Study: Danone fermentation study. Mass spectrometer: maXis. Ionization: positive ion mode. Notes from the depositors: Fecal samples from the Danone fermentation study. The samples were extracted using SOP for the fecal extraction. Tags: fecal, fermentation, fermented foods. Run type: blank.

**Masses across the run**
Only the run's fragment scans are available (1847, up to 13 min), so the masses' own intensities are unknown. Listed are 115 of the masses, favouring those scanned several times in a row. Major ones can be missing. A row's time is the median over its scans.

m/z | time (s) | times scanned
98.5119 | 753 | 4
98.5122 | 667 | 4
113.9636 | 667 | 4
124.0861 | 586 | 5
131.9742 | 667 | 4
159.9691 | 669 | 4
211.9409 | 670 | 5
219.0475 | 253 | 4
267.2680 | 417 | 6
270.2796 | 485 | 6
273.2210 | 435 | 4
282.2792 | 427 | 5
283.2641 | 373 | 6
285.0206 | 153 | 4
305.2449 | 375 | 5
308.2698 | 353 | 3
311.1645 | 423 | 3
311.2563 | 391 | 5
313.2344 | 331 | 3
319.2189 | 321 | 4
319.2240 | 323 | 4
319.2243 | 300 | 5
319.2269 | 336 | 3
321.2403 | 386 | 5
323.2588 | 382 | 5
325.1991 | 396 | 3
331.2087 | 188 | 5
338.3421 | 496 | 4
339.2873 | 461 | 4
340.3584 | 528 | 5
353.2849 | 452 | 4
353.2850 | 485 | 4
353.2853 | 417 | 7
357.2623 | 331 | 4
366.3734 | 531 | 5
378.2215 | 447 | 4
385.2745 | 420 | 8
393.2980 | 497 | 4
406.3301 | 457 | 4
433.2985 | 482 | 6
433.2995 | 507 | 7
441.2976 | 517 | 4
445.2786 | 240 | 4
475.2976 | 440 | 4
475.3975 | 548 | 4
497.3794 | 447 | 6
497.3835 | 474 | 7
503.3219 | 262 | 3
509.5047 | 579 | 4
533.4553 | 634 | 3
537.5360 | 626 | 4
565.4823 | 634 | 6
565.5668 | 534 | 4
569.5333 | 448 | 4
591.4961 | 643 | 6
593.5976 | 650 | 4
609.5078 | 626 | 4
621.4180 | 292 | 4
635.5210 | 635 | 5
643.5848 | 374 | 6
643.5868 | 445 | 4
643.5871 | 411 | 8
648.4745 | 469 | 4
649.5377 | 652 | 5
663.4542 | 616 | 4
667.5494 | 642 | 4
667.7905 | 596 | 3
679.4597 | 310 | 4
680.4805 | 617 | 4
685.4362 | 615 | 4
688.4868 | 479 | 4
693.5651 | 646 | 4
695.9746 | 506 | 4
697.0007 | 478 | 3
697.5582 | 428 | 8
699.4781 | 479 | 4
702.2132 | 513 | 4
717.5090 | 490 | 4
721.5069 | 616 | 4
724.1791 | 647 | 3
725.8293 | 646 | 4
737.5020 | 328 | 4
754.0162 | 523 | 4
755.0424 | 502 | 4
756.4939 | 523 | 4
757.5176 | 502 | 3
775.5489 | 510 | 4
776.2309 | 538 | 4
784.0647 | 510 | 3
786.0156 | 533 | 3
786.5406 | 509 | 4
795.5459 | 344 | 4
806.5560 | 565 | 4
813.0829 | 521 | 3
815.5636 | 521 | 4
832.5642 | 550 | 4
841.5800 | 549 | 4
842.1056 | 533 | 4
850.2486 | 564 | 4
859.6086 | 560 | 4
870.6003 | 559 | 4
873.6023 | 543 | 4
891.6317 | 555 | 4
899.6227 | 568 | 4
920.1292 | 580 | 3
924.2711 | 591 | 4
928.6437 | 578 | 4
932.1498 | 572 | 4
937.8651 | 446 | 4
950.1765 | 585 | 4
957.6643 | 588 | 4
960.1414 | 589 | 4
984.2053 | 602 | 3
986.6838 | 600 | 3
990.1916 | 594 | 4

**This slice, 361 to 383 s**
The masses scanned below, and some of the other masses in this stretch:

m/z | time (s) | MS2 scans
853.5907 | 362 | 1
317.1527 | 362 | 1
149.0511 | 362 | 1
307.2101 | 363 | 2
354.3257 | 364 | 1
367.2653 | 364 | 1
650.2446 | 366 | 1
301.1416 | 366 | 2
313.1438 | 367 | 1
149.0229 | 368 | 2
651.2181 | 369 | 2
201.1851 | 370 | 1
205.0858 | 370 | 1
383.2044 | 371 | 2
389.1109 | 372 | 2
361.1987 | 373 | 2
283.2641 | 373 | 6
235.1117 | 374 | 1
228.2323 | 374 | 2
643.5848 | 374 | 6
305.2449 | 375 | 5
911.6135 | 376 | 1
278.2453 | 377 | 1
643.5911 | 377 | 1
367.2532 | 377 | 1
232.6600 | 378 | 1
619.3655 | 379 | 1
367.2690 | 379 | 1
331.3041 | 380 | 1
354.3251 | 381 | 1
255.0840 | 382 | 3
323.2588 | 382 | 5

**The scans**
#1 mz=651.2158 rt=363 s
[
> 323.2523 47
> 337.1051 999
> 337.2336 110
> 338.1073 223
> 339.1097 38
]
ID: The ion is C36H36NaO10+. (p = 0.98)

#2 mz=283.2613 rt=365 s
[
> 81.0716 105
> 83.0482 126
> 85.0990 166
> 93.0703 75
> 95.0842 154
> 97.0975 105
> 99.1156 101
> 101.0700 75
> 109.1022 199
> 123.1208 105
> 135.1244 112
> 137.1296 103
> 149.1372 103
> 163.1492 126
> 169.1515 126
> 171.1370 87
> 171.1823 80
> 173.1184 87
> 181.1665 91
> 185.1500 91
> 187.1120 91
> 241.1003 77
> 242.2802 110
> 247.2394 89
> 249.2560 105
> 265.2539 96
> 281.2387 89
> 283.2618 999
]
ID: Tentative composition C18H35O2+. This scan alone may not settle the call.

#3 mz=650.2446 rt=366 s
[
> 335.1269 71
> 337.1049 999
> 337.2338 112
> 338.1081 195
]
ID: Tentative composition C31H40NO14+. (p = 0.58).
Peak formulas, by exact mass: 337.1049 C20H17O5+; 335.1269 C21H19O4+

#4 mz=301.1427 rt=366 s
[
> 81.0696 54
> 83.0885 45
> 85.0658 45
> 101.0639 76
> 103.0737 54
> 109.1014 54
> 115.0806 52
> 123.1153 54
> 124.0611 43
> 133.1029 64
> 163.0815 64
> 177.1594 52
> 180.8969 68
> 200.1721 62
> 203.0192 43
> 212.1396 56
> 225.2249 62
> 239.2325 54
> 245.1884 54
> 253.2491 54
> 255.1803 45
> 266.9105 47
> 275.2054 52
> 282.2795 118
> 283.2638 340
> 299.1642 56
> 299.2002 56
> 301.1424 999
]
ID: Tentative composition C16H22NaO4+. This scan alone may not settle the call.

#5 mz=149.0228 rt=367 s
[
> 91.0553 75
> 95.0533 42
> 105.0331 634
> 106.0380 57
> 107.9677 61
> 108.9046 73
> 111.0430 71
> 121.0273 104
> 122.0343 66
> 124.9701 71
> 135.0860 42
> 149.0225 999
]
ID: The ion is C8H5O3+. This scan alone may not settle the call. (p = 0.98).
Peak formulas, by exact mass: 149.0225 C8H5O3+ precursor; 121.0273 C7H5O2+ loss of CO; 105.0331 C7H5O+ loss of CO2

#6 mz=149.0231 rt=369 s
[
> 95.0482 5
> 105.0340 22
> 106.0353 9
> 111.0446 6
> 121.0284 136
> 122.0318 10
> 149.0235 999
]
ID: The ion is C8H5O3+. (p = 0.99).
Peak formulas, by exact mass: 149.0235 C8H5O3+ precursor; 121.0284 C7H5O2+ loss of CO; 105.0340 C7H5O+ loss of CO2

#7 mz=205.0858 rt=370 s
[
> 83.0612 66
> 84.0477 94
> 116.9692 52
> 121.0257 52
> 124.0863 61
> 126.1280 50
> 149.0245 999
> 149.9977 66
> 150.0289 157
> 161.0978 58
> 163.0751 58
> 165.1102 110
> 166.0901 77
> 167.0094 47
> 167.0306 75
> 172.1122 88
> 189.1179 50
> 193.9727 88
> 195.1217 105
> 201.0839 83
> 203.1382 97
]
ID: C12H13O3+; most likely C12H12O3 as [M+H]+. No structure assigned.

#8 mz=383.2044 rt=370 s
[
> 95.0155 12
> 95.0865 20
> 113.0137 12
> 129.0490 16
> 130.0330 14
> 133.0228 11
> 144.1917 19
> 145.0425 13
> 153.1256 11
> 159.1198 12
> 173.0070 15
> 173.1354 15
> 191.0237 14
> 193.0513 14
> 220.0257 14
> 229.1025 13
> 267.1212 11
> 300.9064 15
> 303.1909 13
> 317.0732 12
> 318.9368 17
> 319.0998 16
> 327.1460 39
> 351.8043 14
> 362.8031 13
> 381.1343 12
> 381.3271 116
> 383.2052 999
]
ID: Tentative composition C18H32NaO7+.

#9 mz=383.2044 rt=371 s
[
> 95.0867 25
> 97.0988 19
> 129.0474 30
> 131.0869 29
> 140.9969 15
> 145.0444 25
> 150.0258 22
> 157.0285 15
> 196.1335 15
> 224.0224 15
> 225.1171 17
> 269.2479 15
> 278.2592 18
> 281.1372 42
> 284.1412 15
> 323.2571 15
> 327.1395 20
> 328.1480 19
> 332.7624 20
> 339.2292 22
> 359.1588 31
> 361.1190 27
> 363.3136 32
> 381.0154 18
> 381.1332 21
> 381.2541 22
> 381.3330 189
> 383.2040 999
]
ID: Tentative composition C18H32NaO7+.

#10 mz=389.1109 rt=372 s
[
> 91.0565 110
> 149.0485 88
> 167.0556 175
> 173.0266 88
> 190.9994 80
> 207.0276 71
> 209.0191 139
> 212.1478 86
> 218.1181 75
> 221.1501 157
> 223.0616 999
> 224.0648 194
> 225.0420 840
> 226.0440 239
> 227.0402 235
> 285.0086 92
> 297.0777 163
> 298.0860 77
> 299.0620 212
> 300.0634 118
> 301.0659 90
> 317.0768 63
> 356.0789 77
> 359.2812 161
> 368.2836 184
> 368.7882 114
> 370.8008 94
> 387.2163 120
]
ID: Likely siloxane background ion. (p = 0.69)

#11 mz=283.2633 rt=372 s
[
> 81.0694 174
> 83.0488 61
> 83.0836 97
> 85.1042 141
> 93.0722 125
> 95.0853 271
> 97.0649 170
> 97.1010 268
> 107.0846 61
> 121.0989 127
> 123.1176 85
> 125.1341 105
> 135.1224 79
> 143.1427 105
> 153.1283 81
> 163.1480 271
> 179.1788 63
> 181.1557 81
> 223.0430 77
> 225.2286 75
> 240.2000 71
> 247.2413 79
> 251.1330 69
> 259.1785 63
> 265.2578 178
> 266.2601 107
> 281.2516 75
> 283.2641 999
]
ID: The ion is C18H35O2+.

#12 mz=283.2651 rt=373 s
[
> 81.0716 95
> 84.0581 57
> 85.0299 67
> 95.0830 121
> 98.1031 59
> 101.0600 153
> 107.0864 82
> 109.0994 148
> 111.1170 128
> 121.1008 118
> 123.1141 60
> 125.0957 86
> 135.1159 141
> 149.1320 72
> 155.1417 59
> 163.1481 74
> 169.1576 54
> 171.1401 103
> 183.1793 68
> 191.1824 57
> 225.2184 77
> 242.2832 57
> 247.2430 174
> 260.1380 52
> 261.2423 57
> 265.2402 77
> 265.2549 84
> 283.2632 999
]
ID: Mass differences fit H2O to 265.2549, 2 H2O to 247.2430. Fragments with one fitting formula: 111.1170 C8H15+, 101.0600 C5H9O2+.

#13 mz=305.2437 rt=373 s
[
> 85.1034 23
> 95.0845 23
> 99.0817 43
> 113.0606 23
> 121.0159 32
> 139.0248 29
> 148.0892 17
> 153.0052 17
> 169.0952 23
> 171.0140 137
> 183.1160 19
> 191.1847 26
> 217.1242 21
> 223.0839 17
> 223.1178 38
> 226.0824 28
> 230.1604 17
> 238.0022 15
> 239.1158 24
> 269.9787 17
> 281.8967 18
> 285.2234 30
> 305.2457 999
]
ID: The ion is C18H34NaO2+. This ion alone may not settle the call.

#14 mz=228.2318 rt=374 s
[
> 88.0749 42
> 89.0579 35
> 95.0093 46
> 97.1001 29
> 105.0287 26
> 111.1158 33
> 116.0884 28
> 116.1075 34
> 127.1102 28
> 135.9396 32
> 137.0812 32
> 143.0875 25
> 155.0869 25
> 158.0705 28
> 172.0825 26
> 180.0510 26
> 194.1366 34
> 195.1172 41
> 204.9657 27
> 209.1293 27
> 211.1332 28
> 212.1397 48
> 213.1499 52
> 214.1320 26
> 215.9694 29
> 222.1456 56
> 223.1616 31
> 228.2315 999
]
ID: Tentative composition C14H30NO+. This scan alone may not settle the call.

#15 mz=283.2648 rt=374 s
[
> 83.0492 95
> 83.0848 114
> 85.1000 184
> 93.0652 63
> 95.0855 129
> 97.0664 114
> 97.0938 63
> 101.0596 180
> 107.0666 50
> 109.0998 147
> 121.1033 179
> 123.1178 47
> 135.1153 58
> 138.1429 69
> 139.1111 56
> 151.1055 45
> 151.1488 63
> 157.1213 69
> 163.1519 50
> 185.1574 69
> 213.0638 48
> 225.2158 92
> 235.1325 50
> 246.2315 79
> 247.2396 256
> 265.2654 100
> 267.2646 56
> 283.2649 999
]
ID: Fragments with one fitting formula: 151.1488 C11H19+, 95.0855 C7H11+, 83.0848 C6H11+, 83.0492 C5H7O+.

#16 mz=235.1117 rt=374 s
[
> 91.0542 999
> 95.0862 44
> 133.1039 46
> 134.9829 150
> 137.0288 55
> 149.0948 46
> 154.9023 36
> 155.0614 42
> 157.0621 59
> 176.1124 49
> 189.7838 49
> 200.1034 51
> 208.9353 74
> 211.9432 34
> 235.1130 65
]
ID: Tentative composition C17H15O+. (p = 0.69).
Peak formulas, by exact mass: 235.1130 C17H15O+ precursor; 91.0542 C7H7+
Structure candidates for C17H14O [M+H]+, most likely first: 2-phenylmethoxynaphthalene, c1ccc(COc2ccc3ccccc3c2)cc1: 0.26; not listed: 0.74

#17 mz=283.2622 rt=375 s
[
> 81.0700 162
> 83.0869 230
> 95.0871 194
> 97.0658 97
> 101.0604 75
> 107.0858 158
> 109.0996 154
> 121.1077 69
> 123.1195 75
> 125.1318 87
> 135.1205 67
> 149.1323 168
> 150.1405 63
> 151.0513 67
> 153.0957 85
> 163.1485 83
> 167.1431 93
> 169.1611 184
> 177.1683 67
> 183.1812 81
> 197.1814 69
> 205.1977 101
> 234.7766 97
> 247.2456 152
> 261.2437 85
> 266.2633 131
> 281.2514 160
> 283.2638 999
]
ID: The ion is C18H35O2+.

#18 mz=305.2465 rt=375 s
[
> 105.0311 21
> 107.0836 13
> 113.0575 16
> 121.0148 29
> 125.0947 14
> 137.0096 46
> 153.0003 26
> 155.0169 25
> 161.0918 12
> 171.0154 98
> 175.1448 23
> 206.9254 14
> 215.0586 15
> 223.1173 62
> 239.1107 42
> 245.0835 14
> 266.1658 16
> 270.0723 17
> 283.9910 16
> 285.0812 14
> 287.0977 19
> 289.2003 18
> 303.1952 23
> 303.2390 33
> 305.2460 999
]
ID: The ion is C18H34NaO2+. This ion alone may not settle the call.

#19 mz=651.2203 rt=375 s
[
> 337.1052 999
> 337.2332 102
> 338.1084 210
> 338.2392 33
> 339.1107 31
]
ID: The ion is C36H36NaO10+. (p = 0.98)

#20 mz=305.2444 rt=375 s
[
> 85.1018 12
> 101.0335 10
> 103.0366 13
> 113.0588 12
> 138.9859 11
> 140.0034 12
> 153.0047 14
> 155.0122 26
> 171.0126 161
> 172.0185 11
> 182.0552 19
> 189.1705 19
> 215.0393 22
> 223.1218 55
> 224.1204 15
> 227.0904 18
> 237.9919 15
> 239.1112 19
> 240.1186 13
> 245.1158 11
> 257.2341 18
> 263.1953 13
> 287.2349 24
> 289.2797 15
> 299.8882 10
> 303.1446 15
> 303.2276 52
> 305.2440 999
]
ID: The ion is C18H34NaO2+. This ion alone may not settle the call.

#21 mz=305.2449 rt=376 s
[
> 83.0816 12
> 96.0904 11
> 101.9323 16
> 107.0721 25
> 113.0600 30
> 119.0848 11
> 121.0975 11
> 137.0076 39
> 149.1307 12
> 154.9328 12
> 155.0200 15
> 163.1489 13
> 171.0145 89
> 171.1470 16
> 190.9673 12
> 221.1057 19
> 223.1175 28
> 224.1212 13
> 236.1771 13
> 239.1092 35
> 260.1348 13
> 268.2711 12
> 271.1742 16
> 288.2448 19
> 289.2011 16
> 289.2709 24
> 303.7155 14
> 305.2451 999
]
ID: The ion is C18H34NaO2+. This ion alone may not settle the call.

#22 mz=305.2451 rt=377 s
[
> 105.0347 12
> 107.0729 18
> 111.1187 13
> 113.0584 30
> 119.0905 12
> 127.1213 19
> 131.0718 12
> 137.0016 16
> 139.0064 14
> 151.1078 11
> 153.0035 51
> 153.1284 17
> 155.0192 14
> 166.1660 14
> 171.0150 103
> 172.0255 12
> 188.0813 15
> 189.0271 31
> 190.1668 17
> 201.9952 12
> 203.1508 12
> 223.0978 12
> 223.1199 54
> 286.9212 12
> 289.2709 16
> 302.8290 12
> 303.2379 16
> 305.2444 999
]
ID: The ion is C18H34NaO2+. This ion alone may not settle the call.

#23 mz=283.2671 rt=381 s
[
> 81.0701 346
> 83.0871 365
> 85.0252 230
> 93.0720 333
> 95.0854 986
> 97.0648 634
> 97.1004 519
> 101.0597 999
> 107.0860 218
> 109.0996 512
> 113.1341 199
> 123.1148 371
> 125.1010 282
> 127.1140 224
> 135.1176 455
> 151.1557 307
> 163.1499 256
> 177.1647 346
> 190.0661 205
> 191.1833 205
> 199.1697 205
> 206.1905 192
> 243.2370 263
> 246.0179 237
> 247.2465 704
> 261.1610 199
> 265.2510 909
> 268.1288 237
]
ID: Mass differences fit 2 H2O to 247.2465. Fragments with one fitting formula: 81.0701 C6H9+.

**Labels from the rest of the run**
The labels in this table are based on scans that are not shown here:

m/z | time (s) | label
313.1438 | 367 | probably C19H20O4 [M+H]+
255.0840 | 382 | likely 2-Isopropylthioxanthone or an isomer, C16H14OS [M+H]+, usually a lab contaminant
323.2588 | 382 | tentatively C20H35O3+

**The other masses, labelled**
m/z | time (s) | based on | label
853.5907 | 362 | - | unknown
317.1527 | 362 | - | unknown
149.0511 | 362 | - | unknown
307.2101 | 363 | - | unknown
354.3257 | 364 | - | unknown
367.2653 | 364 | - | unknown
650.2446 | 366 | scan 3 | tentatively C31H40NO14+
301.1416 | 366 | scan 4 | tentatively C16H22NaO4+
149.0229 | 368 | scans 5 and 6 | probably C8H5O3+
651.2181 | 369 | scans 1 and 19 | C36H36NaO10+
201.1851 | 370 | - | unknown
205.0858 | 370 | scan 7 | probably C12H12O3 [M+H]+
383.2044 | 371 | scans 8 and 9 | tentatively C18H32NaO7+
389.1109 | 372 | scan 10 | probably a siloxane background ion
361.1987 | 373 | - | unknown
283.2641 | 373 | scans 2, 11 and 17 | tentatively C18H35O2+
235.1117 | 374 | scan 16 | tentatively C17H15O+
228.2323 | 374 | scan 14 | tentatively C14H30NO+
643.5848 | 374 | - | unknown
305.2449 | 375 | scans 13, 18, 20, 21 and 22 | probably C18H34NaO2+
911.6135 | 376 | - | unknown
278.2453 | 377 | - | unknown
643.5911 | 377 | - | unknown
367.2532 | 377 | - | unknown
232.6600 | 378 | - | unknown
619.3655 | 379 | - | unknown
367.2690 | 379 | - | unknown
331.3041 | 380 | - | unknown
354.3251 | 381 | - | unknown